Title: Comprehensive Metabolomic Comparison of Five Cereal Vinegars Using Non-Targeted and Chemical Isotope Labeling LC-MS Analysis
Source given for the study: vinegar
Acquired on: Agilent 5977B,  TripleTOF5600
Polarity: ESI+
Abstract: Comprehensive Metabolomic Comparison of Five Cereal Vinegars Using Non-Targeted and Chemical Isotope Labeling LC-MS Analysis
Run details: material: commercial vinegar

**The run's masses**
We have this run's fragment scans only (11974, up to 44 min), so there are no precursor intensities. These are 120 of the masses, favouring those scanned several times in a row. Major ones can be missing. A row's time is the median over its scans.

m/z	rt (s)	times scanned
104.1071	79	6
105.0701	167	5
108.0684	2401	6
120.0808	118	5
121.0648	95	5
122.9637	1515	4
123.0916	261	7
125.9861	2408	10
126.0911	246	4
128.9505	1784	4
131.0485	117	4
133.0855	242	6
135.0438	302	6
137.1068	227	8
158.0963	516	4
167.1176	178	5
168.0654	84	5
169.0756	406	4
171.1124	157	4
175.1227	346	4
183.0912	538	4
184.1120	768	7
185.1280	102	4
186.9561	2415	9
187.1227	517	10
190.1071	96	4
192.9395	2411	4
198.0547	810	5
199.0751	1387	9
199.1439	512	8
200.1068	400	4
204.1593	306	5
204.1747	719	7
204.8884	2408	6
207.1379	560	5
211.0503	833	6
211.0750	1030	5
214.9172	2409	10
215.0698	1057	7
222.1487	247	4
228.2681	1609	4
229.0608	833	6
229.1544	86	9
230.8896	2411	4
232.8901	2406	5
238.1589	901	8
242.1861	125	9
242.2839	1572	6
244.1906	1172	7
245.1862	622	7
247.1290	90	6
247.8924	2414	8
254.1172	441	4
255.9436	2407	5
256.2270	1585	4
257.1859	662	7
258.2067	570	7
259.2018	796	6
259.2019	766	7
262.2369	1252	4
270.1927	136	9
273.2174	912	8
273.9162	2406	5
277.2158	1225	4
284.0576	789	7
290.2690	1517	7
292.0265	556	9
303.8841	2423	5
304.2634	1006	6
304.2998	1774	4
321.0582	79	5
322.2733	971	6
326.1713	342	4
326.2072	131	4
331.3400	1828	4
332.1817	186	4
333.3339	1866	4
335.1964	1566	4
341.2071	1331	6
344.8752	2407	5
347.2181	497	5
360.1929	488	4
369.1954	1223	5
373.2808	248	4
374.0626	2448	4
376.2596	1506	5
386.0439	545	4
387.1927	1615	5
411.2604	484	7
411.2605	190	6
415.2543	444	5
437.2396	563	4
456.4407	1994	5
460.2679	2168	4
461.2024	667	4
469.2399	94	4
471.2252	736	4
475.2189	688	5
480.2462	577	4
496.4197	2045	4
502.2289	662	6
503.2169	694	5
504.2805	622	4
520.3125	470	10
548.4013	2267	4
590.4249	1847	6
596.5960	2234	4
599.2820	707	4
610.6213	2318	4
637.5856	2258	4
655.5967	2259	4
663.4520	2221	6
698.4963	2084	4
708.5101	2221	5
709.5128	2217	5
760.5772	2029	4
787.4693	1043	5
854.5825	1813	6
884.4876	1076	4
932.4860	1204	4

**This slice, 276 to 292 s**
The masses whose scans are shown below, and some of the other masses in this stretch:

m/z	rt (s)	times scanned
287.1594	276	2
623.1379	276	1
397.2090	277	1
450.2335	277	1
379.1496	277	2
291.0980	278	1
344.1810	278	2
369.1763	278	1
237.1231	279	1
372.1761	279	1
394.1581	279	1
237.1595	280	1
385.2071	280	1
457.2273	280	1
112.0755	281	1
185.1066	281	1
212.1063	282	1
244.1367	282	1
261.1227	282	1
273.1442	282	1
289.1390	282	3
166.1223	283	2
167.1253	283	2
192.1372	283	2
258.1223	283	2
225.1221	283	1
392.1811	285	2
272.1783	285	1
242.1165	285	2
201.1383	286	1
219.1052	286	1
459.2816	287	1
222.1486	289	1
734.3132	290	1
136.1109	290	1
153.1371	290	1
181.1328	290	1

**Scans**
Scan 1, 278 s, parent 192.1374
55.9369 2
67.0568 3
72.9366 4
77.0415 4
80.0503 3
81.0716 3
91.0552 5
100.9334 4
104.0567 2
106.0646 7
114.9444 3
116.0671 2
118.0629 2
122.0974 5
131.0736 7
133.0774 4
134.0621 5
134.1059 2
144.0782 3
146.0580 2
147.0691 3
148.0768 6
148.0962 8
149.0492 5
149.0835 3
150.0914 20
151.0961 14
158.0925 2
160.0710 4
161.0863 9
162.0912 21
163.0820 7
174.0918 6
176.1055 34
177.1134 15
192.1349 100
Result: Neutral losses: C3H6 to 150.0914. Fragments with one fitting formula: 122.0974 C8H12N+, 91.0552 C7H7+, 80.0503 C5H6N+. Often a marker: 91.0552 (benzyl or tropylium); isomers are possible.

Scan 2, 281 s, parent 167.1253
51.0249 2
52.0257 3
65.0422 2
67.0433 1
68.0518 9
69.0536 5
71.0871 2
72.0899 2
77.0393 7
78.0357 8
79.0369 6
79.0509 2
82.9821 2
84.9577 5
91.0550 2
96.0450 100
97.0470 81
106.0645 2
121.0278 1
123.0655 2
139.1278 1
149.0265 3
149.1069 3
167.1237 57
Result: No annotation.

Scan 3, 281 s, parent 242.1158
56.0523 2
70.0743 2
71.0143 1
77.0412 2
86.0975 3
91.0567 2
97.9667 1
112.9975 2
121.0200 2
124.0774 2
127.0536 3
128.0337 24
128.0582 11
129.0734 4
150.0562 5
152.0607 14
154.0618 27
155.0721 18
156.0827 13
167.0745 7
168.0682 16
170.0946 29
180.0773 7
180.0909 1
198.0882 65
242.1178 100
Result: Ion formula probably C15H16NO2+. Much of the strong signal is not assigned to this ion.

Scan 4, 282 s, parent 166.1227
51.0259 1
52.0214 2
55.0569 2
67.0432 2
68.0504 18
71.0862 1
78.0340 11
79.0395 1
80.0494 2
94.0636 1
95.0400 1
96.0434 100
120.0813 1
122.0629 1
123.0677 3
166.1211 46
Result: Fragments with one fitting formula: 78.0340 C5H4N+, 68.0504 C4H6N+.

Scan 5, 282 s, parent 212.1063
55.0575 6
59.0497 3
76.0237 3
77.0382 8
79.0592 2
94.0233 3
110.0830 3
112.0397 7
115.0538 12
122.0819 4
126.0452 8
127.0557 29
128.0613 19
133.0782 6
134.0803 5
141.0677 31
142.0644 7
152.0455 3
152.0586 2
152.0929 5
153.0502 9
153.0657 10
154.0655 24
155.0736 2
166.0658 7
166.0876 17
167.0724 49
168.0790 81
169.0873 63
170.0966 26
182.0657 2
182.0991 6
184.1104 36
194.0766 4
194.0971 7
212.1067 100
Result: Neutral losses: C2H2O to 170.0966. Fragments with one fitting formula: 170.0966 C12H12N+, 166.0876 C9H12NO2+, 134.0803 C5H12NO3+, 115.0538 C9H7+, 77.0382 C6H5+.

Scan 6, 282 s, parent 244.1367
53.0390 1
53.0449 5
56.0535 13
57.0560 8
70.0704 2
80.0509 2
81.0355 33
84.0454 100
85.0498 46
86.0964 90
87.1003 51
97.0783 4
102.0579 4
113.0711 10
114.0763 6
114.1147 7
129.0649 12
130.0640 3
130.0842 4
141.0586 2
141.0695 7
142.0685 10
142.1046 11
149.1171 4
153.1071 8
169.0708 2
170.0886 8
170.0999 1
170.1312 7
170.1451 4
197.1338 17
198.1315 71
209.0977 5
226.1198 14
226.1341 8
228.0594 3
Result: Neutral losses: CH2O2 to 198.1315. Fragments with one fitting formula: 86.0964 C5H12N+, 84.0454 C4H6NO+. Often a marker: 86.0964 (leucine or isoleucine immonium), 84.0454 (glutamate or glutamine fragment); isomers are possible. Tentative formulas, best first: C12H22NO2S+, score 0.27.

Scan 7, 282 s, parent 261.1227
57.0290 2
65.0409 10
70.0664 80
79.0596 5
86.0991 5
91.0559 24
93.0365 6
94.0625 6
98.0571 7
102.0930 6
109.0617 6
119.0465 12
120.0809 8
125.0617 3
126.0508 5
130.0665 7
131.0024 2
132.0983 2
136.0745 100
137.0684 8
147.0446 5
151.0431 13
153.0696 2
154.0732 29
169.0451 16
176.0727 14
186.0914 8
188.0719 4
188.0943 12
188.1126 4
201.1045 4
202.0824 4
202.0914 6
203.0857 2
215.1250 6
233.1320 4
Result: Fragments with one fitting formula: 120.0809 C8H10N+.

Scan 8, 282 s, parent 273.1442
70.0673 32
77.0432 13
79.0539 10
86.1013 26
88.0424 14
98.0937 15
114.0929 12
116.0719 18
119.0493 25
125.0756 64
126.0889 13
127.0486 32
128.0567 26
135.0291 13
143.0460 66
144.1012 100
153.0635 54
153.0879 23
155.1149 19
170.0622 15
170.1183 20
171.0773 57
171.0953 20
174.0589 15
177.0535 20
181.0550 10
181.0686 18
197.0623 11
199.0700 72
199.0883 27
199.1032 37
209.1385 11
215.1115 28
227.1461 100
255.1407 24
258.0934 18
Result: Neutral losses: C5H7NO3 to 144.1012. Fragments with one fitting formula: 170.1183 C9H16NO2+, 116.0719 C5H10NO2+, 79.0539 C6H7+.

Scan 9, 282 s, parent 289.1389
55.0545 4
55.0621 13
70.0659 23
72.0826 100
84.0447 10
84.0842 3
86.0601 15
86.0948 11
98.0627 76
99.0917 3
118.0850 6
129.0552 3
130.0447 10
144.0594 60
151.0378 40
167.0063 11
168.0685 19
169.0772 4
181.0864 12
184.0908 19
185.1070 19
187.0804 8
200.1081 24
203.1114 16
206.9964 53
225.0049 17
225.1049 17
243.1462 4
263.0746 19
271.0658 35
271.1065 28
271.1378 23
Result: Neutral losses: C8H13NO5 to 86.0601. Fragments with one fitting formula: 86.0601 C4H8NO+, 84.0447 C4H6NO+, 70.0659 C4H8N+. Often a marker: 70.0659 (proline immonium); isomers are possible.

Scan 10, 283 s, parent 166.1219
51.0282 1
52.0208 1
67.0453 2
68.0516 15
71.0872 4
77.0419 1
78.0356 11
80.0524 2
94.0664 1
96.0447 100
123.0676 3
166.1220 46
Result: Tentative formulas, best first: C10H16NO+, score 0.45.

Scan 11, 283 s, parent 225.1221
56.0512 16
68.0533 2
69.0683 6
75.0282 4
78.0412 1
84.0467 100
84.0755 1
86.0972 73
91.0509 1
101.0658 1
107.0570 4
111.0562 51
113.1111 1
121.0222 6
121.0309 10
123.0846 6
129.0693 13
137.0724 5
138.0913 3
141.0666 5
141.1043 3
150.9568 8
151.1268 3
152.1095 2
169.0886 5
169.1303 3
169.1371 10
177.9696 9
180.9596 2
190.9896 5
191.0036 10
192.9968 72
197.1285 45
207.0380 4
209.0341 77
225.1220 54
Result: Neutral losses: CO to 197.1285. Ion formula probably C11H17N2O3+. This spectrum alone may not be enough to confirm it. Much of the strong signal is not assigned to this ion.

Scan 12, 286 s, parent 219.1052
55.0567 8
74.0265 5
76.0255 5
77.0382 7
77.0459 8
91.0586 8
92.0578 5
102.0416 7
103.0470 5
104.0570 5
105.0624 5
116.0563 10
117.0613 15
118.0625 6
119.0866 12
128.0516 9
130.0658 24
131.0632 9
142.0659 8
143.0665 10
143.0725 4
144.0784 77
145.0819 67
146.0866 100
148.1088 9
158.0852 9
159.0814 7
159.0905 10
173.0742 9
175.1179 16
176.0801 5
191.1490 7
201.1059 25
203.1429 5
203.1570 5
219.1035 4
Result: Unknown.

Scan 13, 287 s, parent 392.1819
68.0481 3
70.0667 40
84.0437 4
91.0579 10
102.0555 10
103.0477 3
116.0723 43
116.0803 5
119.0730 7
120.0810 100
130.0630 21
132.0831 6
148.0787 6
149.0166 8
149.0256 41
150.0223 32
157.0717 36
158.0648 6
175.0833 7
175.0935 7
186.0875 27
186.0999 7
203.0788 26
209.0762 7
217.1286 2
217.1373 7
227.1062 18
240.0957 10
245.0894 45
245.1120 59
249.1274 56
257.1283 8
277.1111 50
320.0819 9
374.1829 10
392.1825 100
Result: Tentatively Phe-Glu-Pro, NC(Cc1ccccc1)C(=O)NC(CCC(=O)O)C(=O)N1CCCC1C(=O)O or a related isomer (C19H25N3O6, [M+H]+). Class: Carboxylic acids and derivatives. This scan alone may not settle the call.

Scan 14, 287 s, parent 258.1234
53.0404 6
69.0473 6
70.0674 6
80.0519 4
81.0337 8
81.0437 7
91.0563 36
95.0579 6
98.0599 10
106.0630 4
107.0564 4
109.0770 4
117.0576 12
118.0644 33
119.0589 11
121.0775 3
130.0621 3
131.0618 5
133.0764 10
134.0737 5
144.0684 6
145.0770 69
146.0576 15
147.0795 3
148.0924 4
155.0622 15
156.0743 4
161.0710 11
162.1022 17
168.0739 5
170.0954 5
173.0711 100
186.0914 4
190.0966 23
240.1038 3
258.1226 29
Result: C14H16N3O2+; most likely C14H15N3O2 as [M+H]+. No structure assigned.

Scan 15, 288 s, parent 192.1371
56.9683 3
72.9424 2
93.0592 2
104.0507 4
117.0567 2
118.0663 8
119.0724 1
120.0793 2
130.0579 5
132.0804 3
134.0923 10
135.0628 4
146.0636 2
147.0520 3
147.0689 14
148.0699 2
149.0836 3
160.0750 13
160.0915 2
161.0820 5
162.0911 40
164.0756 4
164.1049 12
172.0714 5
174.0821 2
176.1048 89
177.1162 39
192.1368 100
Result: Fragments with one fitting formula: 118.0663 C8H8N+.

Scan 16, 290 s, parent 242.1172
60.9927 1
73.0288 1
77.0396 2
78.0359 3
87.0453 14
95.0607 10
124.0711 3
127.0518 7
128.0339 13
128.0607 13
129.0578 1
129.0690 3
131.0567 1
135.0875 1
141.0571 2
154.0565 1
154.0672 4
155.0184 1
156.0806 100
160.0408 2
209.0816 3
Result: Fragments with one fitting formula: 156.0806 C11H10N+. Tentative formulas, best first: C15H16NO2+, score 0.77.

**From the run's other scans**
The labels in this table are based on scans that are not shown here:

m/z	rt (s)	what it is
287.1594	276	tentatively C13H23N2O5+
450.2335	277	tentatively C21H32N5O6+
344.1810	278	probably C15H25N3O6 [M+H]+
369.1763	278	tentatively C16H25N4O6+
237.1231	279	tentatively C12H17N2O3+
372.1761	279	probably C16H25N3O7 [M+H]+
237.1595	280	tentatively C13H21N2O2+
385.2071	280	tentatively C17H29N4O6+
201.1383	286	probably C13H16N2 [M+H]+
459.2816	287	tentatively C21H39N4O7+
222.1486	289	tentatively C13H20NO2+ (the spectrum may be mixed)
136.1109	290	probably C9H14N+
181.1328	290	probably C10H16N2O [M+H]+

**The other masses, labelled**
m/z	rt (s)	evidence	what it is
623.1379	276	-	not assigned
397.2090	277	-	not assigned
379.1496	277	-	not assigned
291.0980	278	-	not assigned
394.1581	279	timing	probably [M+Na]+ of the molecule that gives 372.1761 (C16H25N3O7)
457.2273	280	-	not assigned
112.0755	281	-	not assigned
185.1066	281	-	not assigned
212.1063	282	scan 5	not assigned
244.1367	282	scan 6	not assigned
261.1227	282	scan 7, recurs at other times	not assigned (perhaps background, or a peak's tail)
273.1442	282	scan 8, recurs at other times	not assigned (perhaps background, or a peak's tail)
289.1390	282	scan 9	not assigned
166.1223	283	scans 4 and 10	not assigned
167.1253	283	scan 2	not assigned
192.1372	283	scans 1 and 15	not assigned
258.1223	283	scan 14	probably C14H15N3O2 [M+H]+
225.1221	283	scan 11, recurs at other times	tentatively C11H17N2O3+ (the spectrum may be mixed) (perhaps background, or a peak's tail)
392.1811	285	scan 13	tentatively Phe-Glu-Pro or an isomer, C19H25N3O6 [M+H]+
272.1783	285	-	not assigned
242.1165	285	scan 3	tentatively C15H16NO2+ (the spectrum may be mixed)
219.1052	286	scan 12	not assigned
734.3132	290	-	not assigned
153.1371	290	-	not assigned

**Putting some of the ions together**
- At 279 s, 2 masses probably come from one molecule, C16H25N3O7: 372.1761 [M+H]+ and 394.1581 [M+Na]+.